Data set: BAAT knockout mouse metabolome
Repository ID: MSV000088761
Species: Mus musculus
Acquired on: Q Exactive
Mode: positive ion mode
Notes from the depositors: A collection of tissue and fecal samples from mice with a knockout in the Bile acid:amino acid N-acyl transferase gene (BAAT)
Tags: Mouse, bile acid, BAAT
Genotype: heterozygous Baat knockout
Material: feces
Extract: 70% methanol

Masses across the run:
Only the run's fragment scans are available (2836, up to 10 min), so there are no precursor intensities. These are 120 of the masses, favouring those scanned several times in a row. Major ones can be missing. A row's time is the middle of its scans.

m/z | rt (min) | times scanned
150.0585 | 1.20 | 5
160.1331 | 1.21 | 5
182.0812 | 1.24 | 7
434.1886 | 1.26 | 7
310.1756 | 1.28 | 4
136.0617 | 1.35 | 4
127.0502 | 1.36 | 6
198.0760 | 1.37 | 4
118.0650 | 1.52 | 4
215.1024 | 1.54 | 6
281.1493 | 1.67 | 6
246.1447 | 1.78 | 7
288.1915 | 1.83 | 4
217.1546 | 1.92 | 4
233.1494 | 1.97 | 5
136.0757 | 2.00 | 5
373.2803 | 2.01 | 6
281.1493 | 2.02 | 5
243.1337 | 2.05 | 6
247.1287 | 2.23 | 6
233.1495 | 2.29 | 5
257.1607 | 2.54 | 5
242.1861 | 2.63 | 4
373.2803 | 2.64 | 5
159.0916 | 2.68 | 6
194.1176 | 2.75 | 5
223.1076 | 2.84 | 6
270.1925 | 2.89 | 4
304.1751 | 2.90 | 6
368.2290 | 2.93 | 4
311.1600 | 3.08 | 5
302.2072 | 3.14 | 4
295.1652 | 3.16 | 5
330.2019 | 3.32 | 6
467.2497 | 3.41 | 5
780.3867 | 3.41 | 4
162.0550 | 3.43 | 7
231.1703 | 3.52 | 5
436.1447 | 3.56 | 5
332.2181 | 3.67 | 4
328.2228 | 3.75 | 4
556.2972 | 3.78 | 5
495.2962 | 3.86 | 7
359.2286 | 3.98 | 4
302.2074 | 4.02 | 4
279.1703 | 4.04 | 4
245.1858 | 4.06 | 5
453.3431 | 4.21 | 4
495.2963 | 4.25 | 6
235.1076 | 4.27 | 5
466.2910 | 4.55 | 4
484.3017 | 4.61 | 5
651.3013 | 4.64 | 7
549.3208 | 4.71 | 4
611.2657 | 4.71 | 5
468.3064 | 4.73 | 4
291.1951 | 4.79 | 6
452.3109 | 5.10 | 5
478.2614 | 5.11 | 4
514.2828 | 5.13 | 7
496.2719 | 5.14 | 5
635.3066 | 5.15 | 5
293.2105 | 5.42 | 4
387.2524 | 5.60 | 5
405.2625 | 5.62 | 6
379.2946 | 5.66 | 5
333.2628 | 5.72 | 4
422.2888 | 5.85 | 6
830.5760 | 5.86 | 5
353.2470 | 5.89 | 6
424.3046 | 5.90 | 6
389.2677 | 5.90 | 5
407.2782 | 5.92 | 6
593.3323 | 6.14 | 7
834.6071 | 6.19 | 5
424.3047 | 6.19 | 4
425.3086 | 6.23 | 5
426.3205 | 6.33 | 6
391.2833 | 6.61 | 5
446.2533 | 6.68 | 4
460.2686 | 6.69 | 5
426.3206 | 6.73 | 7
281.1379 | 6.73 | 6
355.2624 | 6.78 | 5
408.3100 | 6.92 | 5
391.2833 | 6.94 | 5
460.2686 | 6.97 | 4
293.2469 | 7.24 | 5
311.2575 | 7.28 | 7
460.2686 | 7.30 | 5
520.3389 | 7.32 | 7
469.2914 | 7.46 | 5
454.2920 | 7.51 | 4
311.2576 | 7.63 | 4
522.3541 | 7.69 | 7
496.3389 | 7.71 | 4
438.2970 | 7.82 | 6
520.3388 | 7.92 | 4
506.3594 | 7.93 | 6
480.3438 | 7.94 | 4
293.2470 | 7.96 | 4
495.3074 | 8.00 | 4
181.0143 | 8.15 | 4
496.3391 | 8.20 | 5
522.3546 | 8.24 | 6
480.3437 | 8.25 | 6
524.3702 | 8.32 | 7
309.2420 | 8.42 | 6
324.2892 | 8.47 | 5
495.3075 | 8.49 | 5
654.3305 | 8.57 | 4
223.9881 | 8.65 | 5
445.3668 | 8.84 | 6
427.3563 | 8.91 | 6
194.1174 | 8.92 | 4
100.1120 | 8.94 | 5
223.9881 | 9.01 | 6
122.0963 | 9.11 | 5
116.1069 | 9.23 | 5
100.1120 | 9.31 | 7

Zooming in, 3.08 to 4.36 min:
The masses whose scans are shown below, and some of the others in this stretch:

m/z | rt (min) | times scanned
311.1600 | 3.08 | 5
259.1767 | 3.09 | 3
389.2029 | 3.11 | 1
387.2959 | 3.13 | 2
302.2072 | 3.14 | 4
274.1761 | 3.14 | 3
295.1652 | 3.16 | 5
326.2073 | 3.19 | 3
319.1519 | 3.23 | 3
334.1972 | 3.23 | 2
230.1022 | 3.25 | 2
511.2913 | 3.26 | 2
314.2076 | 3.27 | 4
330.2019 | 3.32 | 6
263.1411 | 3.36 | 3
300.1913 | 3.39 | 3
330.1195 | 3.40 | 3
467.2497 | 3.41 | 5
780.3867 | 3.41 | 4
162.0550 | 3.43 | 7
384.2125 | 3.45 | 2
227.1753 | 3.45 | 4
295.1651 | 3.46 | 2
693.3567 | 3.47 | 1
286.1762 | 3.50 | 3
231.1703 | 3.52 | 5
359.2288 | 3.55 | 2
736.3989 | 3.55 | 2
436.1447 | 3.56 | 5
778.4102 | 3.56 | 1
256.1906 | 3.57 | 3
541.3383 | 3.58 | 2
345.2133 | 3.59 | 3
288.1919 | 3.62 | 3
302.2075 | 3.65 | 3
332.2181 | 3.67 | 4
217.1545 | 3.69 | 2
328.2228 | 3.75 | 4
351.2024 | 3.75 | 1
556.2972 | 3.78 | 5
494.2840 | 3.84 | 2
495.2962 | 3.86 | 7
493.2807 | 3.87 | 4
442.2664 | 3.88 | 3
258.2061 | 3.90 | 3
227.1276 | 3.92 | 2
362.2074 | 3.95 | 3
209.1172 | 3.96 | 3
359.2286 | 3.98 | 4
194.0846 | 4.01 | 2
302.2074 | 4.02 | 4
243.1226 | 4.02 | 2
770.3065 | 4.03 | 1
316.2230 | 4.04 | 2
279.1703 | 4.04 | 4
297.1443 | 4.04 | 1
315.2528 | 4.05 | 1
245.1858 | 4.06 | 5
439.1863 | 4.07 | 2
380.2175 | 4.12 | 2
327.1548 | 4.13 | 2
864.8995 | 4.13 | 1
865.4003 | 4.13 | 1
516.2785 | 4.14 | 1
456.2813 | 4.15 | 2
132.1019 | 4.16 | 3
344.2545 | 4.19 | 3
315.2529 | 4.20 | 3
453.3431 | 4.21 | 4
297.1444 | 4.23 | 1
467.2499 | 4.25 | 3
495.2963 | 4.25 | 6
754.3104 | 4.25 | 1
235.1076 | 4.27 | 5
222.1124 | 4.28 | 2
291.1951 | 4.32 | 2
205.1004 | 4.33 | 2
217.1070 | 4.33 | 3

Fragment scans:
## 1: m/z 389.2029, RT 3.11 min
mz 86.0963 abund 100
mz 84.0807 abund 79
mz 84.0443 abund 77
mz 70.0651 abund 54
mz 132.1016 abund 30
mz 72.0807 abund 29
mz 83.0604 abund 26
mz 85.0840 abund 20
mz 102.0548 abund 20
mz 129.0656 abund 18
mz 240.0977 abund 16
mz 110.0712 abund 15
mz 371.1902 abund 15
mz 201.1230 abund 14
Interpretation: C16H29N4O7+; most likely C16H28N4O7 as [M+H]+. No structure assigned. Estimated probability 0.97.
Peaks: 70.0651 C4H8N+; 72.0807 C4H10N+; 83.0604 C4H7N2+; 84.0443 C4H6NO+; 84.0807 C5H10N+; 86.0963 C5H12N+; 102.0548 C4H8NO2+; 110.0712 C5H8N3+; 129.0656 C5H9N2O2+; 132.1016 C6H14NO2+; 201.1230 C9H17N2O3+; 240.0977 C10H14N3O4+

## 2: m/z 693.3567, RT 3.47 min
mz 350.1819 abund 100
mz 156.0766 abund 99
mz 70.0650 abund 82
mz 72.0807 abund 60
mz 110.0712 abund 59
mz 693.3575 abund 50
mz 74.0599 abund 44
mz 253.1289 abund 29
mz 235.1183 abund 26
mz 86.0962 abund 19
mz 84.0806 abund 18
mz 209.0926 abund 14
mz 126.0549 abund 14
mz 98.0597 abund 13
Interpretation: C31H49N8O10+; most likely C31H48N8O10 as [M+H]+. No structure assigned. Estimated probability 0.79.
Ranked candidates for C31H48N8O10 [M+H]+: 19% CC(=O)NC(C(=O)NC(C(=O)NC(C(=O)N1CCCC1C(=O)N1CCCC1C(=O)NC(Cc1cnc[nH]1)C(=O)O)C(C)C)C(C)O)C(C)O (in silico); 81% not listed
Peaks: 70.0650 C4H8N+; 72.0807 C4H10N+; 74.0599 C3H8NO+; 84.0806 C5H10N+; 86.0962 C5H12N+; 98.0597 C5H8NO+; 110.0712 C5H8N3+; 126.0549 C6H8NO2+; 156.0766 C6H10N3O2+; 209.0926 C10H13N2O3+; 693.3575 C31H49N8O10+ precursor

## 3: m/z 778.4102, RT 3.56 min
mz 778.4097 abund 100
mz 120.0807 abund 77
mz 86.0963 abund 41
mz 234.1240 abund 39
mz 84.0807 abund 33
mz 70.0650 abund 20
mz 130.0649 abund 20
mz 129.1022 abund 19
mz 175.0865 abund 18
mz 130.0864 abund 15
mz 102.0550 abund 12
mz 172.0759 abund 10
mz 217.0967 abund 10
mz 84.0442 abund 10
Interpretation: Ion formula probably C35H56N9O11+. Estimated probability 0.76.
Peaks: 70.0650 C4H8N+; 84.0442 C4H6NO+; 84.0807 C5H10N+; 86.0963 C5H12N+; 102.0550 C4H8NO2+; 120.0807 C8H10N+; 129.1022 C6H13N2O+; 130.0649 C9H8N+; 130.0864 C6H12NO2+; 172.0759 C11H10NO+; 175.0865 C10H11N2O+; 217.0967 C12H13N2O2+; 234.1240 C12H16N3O2+; 778.4097 C35H56N9O11+ precursor

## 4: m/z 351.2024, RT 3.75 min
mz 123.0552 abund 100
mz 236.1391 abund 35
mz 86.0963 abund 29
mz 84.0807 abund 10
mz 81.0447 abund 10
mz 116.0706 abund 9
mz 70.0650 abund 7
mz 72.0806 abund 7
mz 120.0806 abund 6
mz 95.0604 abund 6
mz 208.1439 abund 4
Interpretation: C17H27N4O4+; most likely C17H26N4O4 as [M+H]+. No structure assigned. Estimated probability 0.78. Likely class: Carboxylic acids and derivatives.
Peaks: 70.0650 C4H8N+; 72.0806 C4H10N+; 81.0447 C4H5N2+; 84.0807 C5H10N+; 86.0963 C5H12N+; 95.0604 C5H7N2+; 116.0706 C5H10NO2+; 120.0806 C8H10N+; 123.0552 C6H7N2O+; 208.1439 C11H18N3O+; 236.1391 C12H18N3O2+

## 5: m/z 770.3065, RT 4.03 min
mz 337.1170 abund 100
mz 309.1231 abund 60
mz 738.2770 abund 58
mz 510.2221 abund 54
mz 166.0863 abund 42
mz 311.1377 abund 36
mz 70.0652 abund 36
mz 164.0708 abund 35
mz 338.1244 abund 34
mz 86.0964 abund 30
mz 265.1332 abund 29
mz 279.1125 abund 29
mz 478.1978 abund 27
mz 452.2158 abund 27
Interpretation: Ion formula probably C37H48N5O11S+. Estimated probability 0.59.
Peaks: 70.0652 C4H8N+; 86.0964 C5H12N+; 164.0708 C9H10NO2+; 166.0863 C9H12NO2+; 738.2770 C36H44N5O10S+ (CH4O lost)

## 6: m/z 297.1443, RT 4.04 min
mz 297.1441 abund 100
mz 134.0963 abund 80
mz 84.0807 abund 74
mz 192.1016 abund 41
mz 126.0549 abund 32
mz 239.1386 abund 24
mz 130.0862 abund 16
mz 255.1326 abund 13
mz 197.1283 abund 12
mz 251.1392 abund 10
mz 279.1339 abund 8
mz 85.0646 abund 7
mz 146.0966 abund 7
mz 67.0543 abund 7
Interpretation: C14H21N2O5+; most likely C14H20N2O5 as [M+H]+. No structure assigned. Estimated probability 0.90. Likely class: Carboxylic acids and derivatives.
Ranked candidates for C14H20N2O5 [M+H]+: 10% CC(=O)NC(CCCCn1cc(O)c(=O)cc1C)C(=O)O (in silico); 7% CC(=O)NC(CCCCn1ccc(=O)c(O)c1C)C(=O)O (in silico); 83% not listed
Peaks: 67.0543 C5H7+; 84.0807 C5H10N+; 85.0646 C5H9O+; 126.0549 C6H8NO2+; 130.0862 C6H12NO2+; 134.0963 C9H12N+; 146.0966 C10H12N+; 192.1016 C11H14NO2+; 197.1283 C10H17N2O2+; 239.1386 C12H19N2O3+ (C2H2O2 lost); 251.1392 C13H19N2O3+ (CH2O2 lost); 255.1326 C12H19N2O4+ (C2H2O lost); 279.1339 C14H19N2O4+ (H2O lost); 297.1441 C14H21N2O5+ precursor

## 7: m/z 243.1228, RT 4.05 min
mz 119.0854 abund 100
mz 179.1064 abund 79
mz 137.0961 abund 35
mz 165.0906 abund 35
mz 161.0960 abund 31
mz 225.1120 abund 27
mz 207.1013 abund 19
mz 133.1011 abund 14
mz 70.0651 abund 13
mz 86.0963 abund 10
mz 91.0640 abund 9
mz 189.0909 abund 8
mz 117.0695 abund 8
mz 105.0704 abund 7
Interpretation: Precursor ion composition C12H19O5+; no structure assigned.
Peaks: 105.0704 C8H9+; 117.0695 C9H9+; 119.0854 C9H11+; 133.1011 C10H13+; 137.0961 C9H13O+; 161.0960 C11H13O+; 165.0906 C10H13O2+ (C2H6O3 lost); 179.1064 C11H15O2+ (CH2O2 + H2O lost); 189.0909 C12H13O2+ (3 H2O lost); 207.1013 C12H15O3+ (2 H2O lost); 225.1120 C12H17O4+ (H2O lost)

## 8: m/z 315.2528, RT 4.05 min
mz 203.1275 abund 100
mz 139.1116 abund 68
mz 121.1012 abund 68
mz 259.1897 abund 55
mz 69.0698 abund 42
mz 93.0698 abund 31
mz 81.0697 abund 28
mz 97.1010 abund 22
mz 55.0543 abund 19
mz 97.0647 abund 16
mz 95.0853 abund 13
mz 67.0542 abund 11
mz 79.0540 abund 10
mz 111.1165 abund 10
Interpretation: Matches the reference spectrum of Dibutyl sebacate. Formula C18H34O4, ion [M+H]+, structure CCCCOC(=O)CCCCCCCCC(=O)OCCCC. Belongs to Lipids and lipid-like molecules / Fatty Acyls.
Peaks: 55.0543 C4H7+; 67.0542 C5H7+; 69.0698 C5H9+; 79.0540 C6H7+; 81.0697 C6H9+; 93.0698 C7H9+; 95.0853 C7H11+; 97.0647 C6H9O+; 97.1010 C7H13+; 111.1165 C8H15+; 121.1012 C9H13+; 139.1116 C9H15O+; 203.1275 C10H19O4+; 259.1897 C14H27O4+ (piece *OC(=O)CCCCCCCCC(=O)OCCCC)

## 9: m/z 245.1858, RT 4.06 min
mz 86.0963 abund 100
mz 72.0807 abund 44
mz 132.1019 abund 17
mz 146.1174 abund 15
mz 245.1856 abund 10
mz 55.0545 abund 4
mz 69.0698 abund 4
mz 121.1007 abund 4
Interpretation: C12H25N2O3+; most likely C12H24N2O3 as [M+H]+. No structure assigned. Estimated probability 0.98. Likely class: Carboxylic acids and derivatives.
Peaks: 55.0545 C4H7+; 69.0698 C5H9+; 72.0807 C4H10N+; 86.0963 C5H12N+; 132.1019 C6H14NO2+; 146.1174 C7H16NO2+ (C5H9NO lost); 245.1856 C12H25N2O3+ precursor

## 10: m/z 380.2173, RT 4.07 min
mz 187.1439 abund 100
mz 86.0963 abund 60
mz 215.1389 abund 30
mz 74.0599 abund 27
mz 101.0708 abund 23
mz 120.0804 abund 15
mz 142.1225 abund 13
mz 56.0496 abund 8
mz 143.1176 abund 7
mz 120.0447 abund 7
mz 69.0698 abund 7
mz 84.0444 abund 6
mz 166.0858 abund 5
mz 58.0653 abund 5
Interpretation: C19H30N3O5+; most likely C19H29N3O5 as [M+H]+. No structure assigned. Estimated probability 0.99. Likely class: Polypeptides.
Ranked candidates for C19H29N3O5 [M+H]+: 44% Thr-Ile-Phe, CCC(C)C(NC(=O)C(N)C(C)O)C(=O)NC(Cc1ccccc1)C(=O)O; 7% Thr-Leu-Phe, CC(C)CC(NC(=O)C(N)C(C)O)C(=O)NC(Cc1ccccc1)C(=O)O; 49% not listed
Peaks: 56.0496 C3H6N+; 58.0653 C3H8N+; 69.0698 C5H9+; 74.0599 C3H8NO+; 84.0444 C4H6NO+; 86.0963 C5H12N+; 101.0708 C4H9N2O+; 120.0447 C7H6NO+; 120.0804 C8H10N+; 142.1225 C8H16NO+; 143.1176 C7H15N2O+; 166.0858 C9H12NO2+; 187.1439 C9H19N2O2+; 215.1389 C10H19N2O3+

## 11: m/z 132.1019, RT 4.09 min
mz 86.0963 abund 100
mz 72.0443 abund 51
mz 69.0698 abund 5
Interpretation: The ion is C6H14NO2+. Estimated probability 1.00. Likely class: Carboxylic acids and derivatives.
Peaks: 69.0698 C5H9+ (CH5NO2 lost); 72.0443 C3H6NO+ (C3H8O lost); 86.0963 C5H12N+ (CH2O2 lost)

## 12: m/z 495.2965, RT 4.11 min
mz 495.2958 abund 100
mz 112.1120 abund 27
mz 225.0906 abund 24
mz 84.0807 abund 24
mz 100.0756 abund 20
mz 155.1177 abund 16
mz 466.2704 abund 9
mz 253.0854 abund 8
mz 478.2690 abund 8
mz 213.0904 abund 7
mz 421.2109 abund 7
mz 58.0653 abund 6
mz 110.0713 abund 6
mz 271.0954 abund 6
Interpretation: C28H39N4O4+; most likely C28H38N4O4 as [M+H]+. No structure assigned. Estimated probability 0.97. Likely class: Macrolactams.
Ranked candidates for C28H38N4O4 [M+H]+: 17% O=C1CC2NCCCNCCCCN(CCCN1)C(=O)CCc1ccc(O)c(c1)Oc1ccc2cc1 (in silico); 3% O=C1CC2NCCCNCCCCN(CCCN1)C(=O)C(Cc1ccc(O)cc1)c1cc2ccc1O (in silico); 80% not listed
Peaks: 58.0653 C3H8N+; 84.0807 C5H10N+; 100.0756 C5H10NO+; 110.0713 C5H8N3+; 112.1120 C7H14N+; 155.1177 C8H15N2O+; 213.0904 C14H13O2+; 225.0906 C15H13O2+; 253.0854 C16H13O3+; 271.0954 C16H15O4+; 421.2109 C25H29N2O4+ (C3H10N2 lost); 466.2704 C27H36N3O4+ (CH3N lost); 478.2690 C28H36N3O4+ (NH3 lost); 495.2958 C28H39N4O4+ precursor

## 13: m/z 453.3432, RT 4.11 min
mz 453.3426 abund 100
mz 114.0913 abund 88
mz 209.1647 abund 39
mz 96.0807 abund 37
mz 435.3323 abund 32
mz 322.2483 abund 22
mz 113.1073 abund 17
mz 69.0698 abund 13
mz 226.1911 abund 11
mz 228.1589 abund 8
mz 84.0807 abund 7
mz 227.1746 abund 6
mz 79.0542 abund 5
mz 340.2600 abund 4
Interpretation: The ion is C24H45N4O4+. Estimated probability 0.99. Likely class: Lactams.
Peaks: 69.0698 C5H9+; 79.0542 C6H7+; 84.0807 C5H10N+; 96.0807 C6H10N+; 113.1073 C6H13N2+; 114.0913 C6H12NO+; 209.1647 C12H21N2O+; 226.1911 C12H24N3O+; 227.1746 C12H23N2O2+; 228.1589 C12H22NO3+; 322.2483 C18H32N3O2+; 340.2600 C18H34N3O3+; 435.3323 C24H43N4O3+ (H2O lost); 453.3426 C24H45N4O4+ precursor

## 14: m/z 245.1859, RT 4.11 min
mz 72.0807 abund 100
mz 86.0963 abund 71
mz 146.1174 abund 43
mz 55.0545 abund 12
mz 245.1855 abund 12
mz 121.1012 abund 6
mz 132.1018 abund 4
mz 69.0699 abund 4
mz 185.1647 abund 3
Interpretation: C12H25N2O3+; most likely C12H24N2O3 as [M+H]+. No structure assigned. Estimated probability 0.99. Likely class: Carboxylic acids and derivatives.
Peaks: 55.0545 C4H7+; 72.0807 C4H10N+; 86.0963 C5H12N+; 121.1012 C9H13+; 146.1174 C7H16NO2+ (C5H9NO lost); 245.1855 C12H25N2O3+ precursor

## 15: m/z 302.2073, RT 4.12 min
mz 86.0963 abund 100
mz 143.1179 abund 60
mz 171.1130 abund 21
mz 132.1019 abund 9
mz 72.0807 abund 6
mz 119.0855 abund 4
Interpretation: C14H28N3O4+; most likely C14H27N3O4 as [M+H]+. No structure assigned. Estimated probability 0.98.
Ranked candidates for C14H27N3O4 [M+H]+: 17% Gly-Ile-Ile, CCC(C)C(NC(=O)C(NC(=O)CN)C(C)CC)C(=O)O; 5% Gly-Leu-Ile, CCC(C)C(NC(=O)C(CC(C)C)NC(=O)CN)C(=O)O; 4% Gly-Ile-Leu, CCC(C)C(NC(=O)CN)C(=O)NC(CC(C)C)C(=O)O; 74% not listed
Peaks: 72.0807 C4H10N+; 86.0963 C5H12N+; 119.0855 C9H11+; 132.1019 C6H14NO2+; 143.1179 C7H15N2O+; 171.1130 C8H15N2O2+

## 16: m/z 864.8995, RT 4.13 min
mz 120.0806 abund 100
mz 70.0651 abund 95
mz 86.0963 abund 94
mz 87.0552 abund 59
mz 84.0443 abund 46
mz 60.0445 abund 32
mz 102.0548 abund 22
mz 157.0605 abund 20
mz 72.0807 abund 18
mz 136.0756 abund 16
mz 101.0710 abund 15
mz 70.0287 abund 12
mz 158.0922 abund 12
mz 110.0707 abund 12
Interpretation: Small ions: 158.0922 C6H12N3O2+, 157.0605 C6H9N2O3+, 136.0756 C8H10NO+, 120.0806 C8H10N+, 110.0707 C5H8N3+, 102.0548 C4H8NO2+, 101.0710 C4H9N2O+, 87.0552 C3H7N2O+, 86.0963 C5H12N+, 84.0443 C4H6NO+, 72.0807 C4H10N+, 70.0651 C4H8N+, 70.0287 C3H4NO+, 60.0445 C2H6NO+. Possible markers: 136.0756 (tyrosine immonium), 120.0806 (phenylalanine immonium), 84.0443 (glutamate or glutamine fragment). No formula scored well. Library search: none.

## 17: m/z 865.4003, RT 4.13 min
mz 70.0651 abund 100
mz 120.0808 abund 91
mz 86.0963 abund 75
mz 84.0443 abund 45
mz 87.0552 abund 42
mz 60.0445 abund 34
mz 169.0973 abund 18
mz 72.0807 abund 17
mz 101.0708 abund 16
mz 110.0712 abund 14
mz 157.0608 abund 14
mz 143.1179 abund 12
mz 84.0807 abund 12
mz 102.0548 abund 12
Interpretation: Small ions: 169.0973 C8H13N2O2+, 157.0608 C6H9N2O3+, 143.1179 C7H15N2O+, 120.0808 C8H10N+, 110.0712 C5H8N3+, 102.0548 C4H8NO2+, 101.0708 C4H9N2O+, 87.0552 C3H7N2O+, 86.0963 C5H12N+, 84.0807 C5H10N+, 84.0443 C4H6NO+, 72.0807 C4H10N+, 70.0651 C4H8N+, 60.0445 C2H6NO+. Possible markers: 120.0808 (phenylalanine immonium), 84.0443 (glutamate or glutamine fragment), 70.0651 (proline immonium). No formula scored well. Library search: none.

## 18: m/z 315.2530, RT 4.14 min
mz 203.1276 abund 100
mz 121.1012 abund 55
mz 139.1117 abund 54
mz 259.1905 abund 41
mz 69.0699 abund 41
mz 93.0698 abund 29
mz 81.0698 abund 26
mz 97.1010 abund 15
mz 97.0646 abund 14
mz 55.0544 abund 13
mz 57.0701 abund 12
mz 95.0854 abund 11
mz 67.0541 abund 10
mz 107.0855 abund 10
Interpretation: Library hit: Dibutyl sebacate; C18H34O4; [M+H]+; CCCCOC(=O)CCCCCCCCC(=O)OCCCC. Compound class: Fatty Acyls.
Peaks: 55.0544 C4H7+; 57.0701 C4H9+ (piece *CCCC); 67.0541 C5H7+; 69.0699 C5H9+; 81.0698 C6H9+; 93.0698 C7H9+; 95.0854 C7H11+; 97.0646 C6H9O+; 97.1010 C7H13+; 107.0855 C8H11+; 121.1012 C9H13+; 139.1117 C9H15O+; 203.1276 C10H19O4+; 259.1905 C14H27O4+ (piece *OC(=O)CCCCCCCCC(=O)OCCCC)

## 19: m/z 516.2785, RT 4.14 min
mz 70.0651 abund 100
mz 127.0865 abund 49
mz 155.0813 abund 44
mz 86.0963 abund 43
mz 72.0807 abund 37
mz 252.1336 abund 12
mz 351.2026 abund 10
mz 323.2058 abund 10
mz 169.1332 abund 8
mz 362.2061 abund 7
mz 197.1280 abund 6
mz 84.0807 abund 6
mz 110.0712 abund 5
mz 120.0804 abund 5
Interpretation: Small ions: 169.1332 C9H17N2O+, 155.0813 C7H11N2O2+, 127.0865 C6H11N2O+, 120.0804 C8H10N+, 110.0712 C5H8N3+, 86.0963 C5H12N+, 84.0807 C5H10N+, 72.0807 C4H10N+, 70.0651 C4H8N+. Possible markers: 86.0963 (leucine or isoleucine immonium), 70.0651 (proline immonium). No formula scored well. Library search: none.

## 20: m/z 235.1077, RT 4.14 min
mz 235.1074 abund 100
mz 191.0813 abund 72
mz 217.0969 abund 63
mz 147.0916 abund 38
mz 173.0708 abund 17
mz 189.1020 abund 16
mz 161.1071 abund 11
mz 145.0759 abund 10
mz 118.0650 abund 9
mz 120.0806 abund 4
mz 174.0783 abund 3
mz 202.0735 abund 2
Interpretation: The ion is C12H15N2O3+. Estimated probability 1.00. Likely class: Diazanaphthalenes.
Peaks: 118.0650 C8H8N+; 120.0806 C8H10N+; 145.0759 C9H9N2+ (C3H6O3 lost); 147.0916 C9H11N2+ (C3H4O3 lost); 161.1071 C10H13N2+ (C2H2O3 lost); 173.0708 C10H9N2O+ (C2H6O2 lost); 189.1020 C11H13N2O+ (CH2O2 lost); 191.0813 C10H11N2O2+ (C2H4O lost); 217.0969 C12H13N2O2+ (H2O lost); 235.1074 C12H15N2O3+ precursor

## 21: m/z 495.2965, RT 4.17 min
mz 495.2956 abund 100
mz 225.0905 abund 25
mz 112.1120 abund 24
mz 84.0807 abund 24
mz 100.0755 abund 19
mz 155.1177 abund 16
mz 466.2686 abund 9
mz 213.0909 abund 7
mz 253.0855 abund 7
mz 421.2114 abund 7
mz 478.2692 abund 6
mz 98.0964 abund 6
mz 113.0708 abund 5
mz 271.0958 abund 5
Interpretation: C28H39N4O4+; most likely C28H38N4O4 as [M+H]+. No structure assigned. Estimated probability 0.97. Likely class: Macrolactams.
Ranked candidates for C28H38N4O4 [M+H]+: 17% O=C1CC2NCCCNCCCCN(CCCN1)C(=O)CCc1ccc(O)c(c1)Oc1ccc2cc1 (in silico); 3% O=C1CC2NCCCNCCCCN(CCCN1)C(=O)C(Cc1ccc(O)cc1)c1cc2ccc1O (in silico); 80% not listed
Peaks: 84.0807 C5H10N+; 98.0964 C6H12N+; 100.0755 C5H10NO+; 112.1120 C7H14N+; 113.0708 C5H9N2O+; 155.1177 C8H15N2O+; 213.0909 C14H13O2+; 225.0905 C15H13O2+; 253.0855 C16H13O3+; 271.0958 C16H15O4+; 421.2114 C25H29N2O4+ (C3H10N2 lost); 466.2686 C27H36N3O4+ (CH3N lost); 478.2692 C28H36N3O4+ (NH3 lost); 495.2956 C28H39N4O4+ precursor

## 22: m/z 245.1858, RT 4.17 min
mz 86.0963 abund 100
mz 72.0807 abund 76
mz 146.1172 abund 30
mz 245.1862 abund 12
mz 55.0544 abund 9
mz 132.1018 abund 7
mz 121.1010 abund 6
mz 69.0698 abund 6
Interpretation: C12H25N2O3+; most likely C12H24N2O3 as [M+H]+. No structure assigned. Estimated probability 0.99. Likely class: Carboxylic acids and derivatives.
Peaks: 55.0544 C4H7+; 69.0698 C5H9+; 72.0807 C4H10N+; 86.0963 C5H12N+; 121.1010 C9H13+; 132.1018 C6H14NO2+; 146.1172 C7H16NO2+ (C5H9NO lost); 245.1862 C12H25N2O3+ precursor

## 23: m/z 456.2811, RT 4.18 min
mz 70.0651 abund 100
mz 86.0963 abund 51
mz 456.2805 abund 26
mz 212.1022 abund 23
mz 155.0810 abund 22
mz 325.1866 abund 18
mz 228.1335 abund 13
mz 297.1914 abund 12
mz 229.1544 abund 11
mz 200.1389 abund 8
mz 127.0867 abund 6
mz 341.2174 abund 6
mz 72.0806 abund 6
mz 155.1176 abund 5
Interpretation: C21H38N5O6+; most likely C21H37N5O6 as [M+H]+. No structure assigned. Estimated probability 0.97. Likely class: Polypeptides.
Peaks: 70.0651 C4H8N+; 72.0806 C4H10N+; 86.0963 C5H12N+; 127.0867 C6H11N2O+; 155.0810 C7H11N2O2+; 155.1176 C8H15N2O+; 200.1389 C9H18N3O2+; 212.1022 C9H14N3O3+; 228.1335 C10H18N3O3+; 229.1544 C11H21N2O3+; 297.1914 C14H25N4O3+; 325.1866 C15H25N4O4+; 341.2174 C16H29N4O4+; 456.2805 C21H38N5O6+ precursor

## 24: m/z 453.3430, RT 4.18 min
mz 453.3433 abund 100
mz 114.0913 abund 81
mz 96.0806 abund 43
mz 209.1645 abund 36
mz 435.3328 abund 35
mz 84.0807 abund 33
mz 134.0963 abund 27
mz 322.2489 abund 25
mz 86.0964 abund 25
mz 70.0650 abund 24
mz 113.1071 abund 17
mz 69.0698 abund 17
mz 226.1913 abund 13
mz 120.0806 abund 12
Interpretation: Ion formula probably C24H45N4O4+. Estimated probability 0.87.
Peaks: 69.0698 C5H9+; 70.0650 C4H8N+; 84.0807 C5H10N+; 86.0964 C5H12N+; 96.0806 C6H10N+; 113.1071 C6H13N2+; 114.0913 C6H12NO+; 120.0806 C8H10N+; 134.0963 C9H12N+; 209.1645 C12H21N2O+; 226.1913 C12H24N3O+; 322.2489 C18H32N3O2+; 435.3328 C24H43N4O3+ (H2O lost); 453.3433 C24H45N4O4+ precursor

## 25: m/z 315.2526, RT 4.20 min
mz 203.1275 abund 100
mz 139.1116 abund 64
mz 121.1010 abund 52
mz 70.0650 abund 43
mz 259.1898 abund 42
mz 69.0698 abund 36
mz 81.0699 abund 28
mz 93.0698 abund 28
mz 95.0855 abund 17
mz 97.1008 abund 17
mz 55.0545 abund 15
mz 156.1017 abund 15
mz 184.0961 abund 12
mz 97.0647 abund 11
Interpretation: Level 2: Dibutyl sebacate | C18H34O4 | [M+H]+ | CCCCOC(=O)CCCCCCCCC(=O)OCCCC.
Peaks: 55.0545 C4H7+; 69.0698 C5H9+; 81.0699 C6H9+; 93.0698 C7H9+; 95.0855 C7H11+; 97.0647 C6H9O+; 97.1008 C7H13+; 121.1010 C9H13+; 139.1116 C9H15O+; 203.1275 C10H19O4+; 259.1898 C14H27O4+ (piece *OC(=O)CCCCCCCCC(=O)OCCCC)

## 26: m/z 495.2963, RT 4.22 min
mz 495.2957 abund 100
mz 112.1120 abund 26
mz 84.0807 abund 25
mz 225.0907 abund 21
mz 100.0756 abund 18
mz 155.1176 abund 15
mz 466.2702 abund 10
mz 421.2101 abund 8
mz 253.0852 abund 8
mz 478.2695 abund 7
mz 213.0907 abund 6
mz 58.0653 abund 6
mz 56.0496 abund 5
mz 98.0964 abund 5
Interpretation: C28H39N4O4+; most likely C28H38N4O4 as [M+H]+. No structure assigned. Estimated probability 0.97.
Ranked candidates for C28H38N4O4 [M+H]+: 17% O=C1CC2NCCCNCCCCN(CCCN1)C(=O)CCc1ccc(O)c(c1)Oc1ccc2cc1 (in silico); 3% O=C1CC2NCCCNCCCCN(CCCN1)C(=O)C(Cc1ccc(O)cc1)c1cc2ccc1O (in silico); 80% not listed
Peaks: 56.0496 C3H6N+; 58.0653 C3H8N+; 84.0807 C5H10N+; 98.0964 C6H12N+; 100.0756 C5H10NO+; 112.1120 C7H14N+; 155.1176 C8H15N2O+; 213.0907 C14H13O2+; 225.0907 C15H13O2+; 253.0852 C16H13O3+; 421.2101 C25H29N2O4+ (C3H10N2 lost); 466.2702 C27H36N3O4+ (CH3N lost); 478.2695 C28H36N3O4+ (NH3 lost); 495.2957 C28H39N4O4+ precursor

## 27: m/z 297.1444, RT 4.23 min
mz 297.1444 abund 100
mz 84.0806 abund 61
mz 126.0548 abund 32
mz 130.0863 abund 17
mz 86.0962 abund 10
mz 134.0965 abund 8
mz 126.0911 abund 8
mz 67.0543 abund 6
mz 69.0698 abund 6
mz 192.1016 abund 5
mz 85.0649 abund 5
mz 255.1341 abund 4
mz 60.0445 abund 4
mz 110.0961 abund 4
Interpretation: C14H21N2O5+; most likely C14H20N2O5 as [M+H]+. No structure assigned. Estimated probability 0.95. Likely class: Carboxylic acids and derivatives.
Ranked candidates for C14H20N2O5 [M+H]+: 10% CC(=O)NC(CCCCn1cc(O)c(=O)cc1C)C(=O)O (in silico); 7% CC(=O)NC(CCCCn1ccc(=O)c(O)c1C)C(=O)O (in silico); 83% not listed
Peaks: 60.0445 C2H6NO+; 67.0543 C5H7+; 69.0698 C5H9+; 84.0806 C5H10N+; 85.0649 C5H9O+; 86.0962 C5H12N+; 110.0961 C7H12N+; 126.0548 C6H8NO2+; 126.0911 C7H12NO+; 130.0863 C6H12NO2+; 134.0965 C9H12N+; 192.1016 C11H14NO2+; 255.1341 C12H19N2O4+ (C2H2O lost); 297.1444 C14H21N2O5+ precursor

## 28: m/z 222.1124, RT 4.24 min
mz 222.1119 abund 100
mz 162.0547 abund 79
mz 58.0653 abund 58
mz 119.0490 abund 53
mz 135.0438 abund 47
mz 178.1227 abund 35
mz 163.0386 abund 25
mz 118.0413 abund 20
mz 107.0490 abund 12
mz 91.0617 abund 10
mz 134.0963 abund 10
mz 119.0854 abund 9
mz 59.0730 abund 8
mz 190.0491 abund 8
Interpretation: The ion is C12H16NO3+. Estimated probability 1.00.
Peaks: 58.0653 C3H8N+; 107.0490 C7H7O+; 118.0413 C8H6O+•; 119.0490 C8H7O+; 119.0854 C9H11+; 134.0963 C9H12N+ (C3H4O3 lost); 135.0438 C8H7O2+ (C4H9NO lost); 162.0547 C9H8NO2+ (C3H8O lost); 163.0386 C9H7O3+ (C3H9N lost); 178.1227 C11H16NO+ (CO2 lost); 222.1119 C12H16NO3+ precursor

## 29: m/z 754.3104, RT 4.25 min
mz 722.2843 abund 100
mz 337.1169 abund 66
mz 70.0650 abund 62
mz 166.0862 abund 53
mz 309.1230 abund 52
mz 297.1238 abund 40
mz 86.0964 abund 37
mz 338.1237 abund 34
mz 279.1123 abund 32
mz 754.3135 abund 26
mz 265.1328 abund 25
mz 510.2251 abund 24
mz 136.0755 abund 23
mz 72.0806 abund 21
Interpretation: Precursor loses CH4O to 722.2843. Small ions: 136.0755 C8H10NO+, 86.0964 C5H12N+, 72.0806 C4H10N+, 70.0650 C4H8N+. Possible markers: 136.0755 (tyrosine immonium), 86.0964 (leucine or isoleucine immonium), 70.0650 (proline immonium). No formula scored well. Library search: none.

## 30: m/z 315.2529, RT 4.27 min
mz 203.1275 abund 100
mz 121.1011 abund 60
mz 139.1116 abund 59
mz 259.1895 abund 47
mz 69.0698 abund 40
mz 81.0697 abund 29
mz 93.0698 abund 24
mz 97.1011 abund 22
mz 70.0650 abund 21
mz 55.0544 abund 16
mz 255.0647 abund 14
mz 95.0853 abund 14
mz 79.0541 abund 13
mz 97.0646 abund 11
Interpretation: Neutral formula C18H34O4 ([M+H]+); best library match Dibutyl sebacate, SMILES CCCCOC(=O)CCCCCCCCC(=O)OCCCC. (Lipids and lipid-like molecules > Fatty Acyls).
Peaks: 55.0544 C4H7+; 69.0698 C5H9+; 79.0541 C6H7+; 81.0697 C6H9+; 93.0698 C7H9+; 95.0853 C7H11+; 97.0646 C6H9O+; 97.1011 C7H13+; 121.1011 C9H13+; 139.1116 C9H15O+; 203.1275 C10H19O4+; 259.1895 C14H27O4+ (piece *OC(=O)CCCCCCCCC(=O)OCCCC)

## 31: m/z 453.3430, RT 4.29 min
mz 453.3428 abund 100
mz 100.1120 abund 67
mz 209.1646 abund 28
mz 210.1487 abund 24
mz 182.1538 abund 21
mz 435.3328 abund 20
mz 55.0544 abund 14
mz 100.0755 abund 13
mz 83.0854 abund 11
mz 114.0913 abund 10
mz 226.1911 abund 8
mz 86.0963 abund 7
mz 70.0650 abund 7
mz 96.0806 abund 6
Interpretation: The ion is C24H45N4O4+. Estimated probability 0.99. Likely class: Lactams.
Peaks: 55.0544 C4H7+; 70.0650 C4H8N+; 83.0854 C6H11+; 86.0963 C5H12N+; 96.0806 C6H10N+; 100.0755 C5H10NO+; 100.1120 C6H14N+; 114.0913 C6H12NO+; 182.1538 C11H20NO+; 209.1646 C12H21N2O+; 210.1487 C12H20NO2+; 226.1911 C12H24N3O+; 435.3328 C24H43N4O3+ (H2O lost); 453.3428 C24H45N4O4+ precursor

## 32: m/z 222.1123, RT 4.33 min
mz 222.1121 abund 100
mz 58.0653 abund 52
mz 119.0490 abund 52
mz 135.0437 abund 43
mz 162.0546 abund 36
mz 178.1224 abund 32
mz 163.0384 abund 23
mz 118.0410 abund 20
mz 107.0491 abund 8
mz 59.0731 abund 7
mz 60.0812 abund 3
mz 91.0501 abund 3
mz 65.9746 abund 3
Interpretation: The ion is C12H16NO3+. Estimated probability 1.00.
Peaks: 58.0653 C3H8N+; 60.0812 C3H10N+; 107.0491 C7H7O+; 118.0410 C8H6O+•; 119.0490 C8H7O+; 135.0437 C8H7O2+ (C4H9NO lost); 162.0546 C9H8NO2+ (C3H8O lost); 163.0384 C9H7O3+ (C3H9N lost); 178.1224 C11H16NO+ (CO2 lost); 222.1121 C12H16NO3+ precursor

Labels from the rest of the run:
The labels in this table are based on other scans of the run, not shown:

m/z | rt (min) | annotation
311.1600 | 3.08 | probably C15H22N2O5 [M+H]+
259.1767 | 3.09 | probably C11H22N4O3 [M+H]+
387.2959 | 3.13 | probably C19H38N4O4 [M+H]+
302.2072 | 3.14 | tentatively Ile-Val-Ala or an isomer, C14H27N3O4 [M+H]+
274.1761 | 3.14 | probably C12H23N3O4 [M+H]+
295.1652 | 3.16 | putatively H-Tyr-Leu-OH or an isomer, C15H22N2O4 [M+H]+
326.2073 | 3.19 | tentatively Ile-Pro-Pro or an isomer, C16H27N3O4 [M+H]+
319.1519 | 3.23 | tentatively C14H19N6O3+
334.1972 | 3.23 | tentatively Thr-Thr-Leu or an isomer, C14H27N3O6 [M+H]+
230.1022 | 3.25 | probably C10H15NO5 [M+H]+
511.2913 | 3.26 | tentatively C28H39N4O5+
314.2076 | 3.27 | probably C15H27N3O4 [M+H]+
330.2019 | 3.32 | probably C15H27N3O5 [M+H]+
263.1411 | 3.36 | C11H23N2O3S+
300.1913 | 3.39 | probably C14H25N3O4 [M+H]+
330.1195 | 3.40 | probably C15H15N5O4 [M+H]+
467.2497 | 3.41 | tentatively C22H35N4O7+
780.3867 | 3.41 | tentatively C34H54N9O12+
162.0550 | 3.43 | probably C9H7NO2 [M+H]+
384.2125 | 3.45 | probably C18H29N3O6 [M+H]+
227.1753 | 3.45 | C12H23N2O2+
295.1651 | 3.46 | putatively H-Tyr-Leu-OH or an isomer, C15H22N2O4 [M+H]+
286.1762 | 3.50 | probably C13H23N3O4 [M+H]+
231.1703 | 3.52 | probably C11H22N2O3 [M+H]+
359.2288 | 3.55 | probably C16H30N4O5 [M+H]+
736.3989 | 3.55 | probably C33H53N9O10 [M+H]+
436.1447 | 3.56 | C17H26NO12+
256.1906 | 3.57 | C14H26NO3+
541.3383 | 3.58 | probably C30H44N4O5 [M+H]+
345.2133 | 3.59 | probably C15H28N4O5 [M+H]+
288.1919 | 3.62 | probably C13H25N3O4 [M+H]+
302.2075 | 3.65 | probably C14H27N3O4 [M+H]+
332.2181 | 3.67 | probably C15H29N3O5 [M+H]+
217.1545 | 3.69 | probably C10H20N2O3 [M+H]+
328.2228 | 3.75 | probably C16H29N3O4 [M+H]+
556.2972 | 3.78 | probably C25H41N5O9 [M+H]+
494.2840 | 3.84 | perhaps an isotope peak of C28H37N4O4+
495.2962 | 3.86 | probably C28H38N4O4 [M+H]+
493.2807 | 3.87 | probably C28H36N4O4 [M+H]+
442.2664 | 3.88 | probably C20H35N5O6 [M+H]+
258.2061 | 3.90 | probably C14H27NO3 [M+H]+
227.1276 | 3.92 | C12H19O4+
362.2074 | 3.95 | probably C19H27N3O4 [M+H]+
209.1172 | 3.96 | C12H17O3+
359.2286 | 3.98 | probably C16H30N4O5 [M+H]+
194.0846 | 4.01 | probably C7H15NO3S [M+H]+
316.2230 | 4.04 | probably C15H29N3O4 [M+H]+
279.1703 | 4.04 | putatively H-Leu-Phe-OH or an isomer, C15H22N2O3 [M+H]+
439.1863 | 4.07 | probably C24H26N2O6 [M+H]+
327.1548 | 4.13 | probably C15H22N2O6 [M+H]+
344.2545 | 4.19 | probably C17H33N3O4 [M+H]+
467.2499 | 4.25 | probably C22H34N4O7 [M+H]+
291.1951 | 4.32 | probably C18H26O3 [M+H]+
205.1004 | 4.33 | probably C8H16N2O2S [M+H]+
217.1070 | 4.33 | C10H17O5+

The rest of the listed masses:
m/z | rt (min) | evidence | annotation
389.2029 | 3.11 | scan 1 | probably C16H28N4O7 [M+H]+
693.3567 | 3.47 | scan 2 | probably C31H48N8O10 [M+H]+
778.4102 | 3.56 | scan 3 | tentatively C35H56N9O11+
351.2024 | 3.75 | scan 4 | probably C17H26N4O4 [M+H]+
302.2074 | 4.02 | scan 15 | probably C14H27N3O4 [M+H]+
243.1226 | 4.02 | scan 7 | C12H19O5+
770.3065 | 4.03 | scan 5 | tentatively C37H48N5O11S+
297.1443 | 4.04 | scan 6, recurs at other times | probably C14H20N2O5 [M+H]+ (perhaps background, or a peak's tail)
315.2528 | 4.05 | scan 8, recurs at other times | putatively Dibutyl sebacate, C18H34O4 [M+H]+, usually a lab contaminant (perhaps background, or a peak's tail)
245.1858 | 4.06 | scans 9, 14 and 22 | probably C12H24N2O3 [M+H]+
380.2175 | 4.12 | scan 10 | probably C19H29N3O5 [M+H]+
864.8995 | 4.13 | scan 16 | not assigned
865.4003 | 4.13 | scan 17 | not assigned
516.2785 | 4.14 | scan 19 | not assigned
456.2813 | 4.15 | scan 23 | probably C21H37N5O6 [M+H]+
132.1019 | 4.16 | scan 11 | C6H14NO2+
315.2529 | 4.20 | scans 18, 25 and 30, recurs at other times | putatively Dibutyl sebacate, C18H34O4 [M+H]+, usually a lab contaminant (perhaps background, or a peak's tail)
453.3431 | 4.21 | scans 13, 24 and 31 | C24H45N4O4+
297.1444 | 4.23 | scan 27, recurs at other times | probably C14H20N2O5 [M+H]+ (perhaps background, or a peak's tail)
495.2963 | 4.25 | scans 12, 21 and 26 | probably C28H38N4O4 [M+H]+
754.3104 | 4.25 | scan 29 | not assigned
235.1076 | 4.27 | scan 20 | C12H15N2O3+
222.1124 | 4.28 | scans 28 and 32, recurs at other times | C12H16NO3+ (perhaps background, or a peak's tail)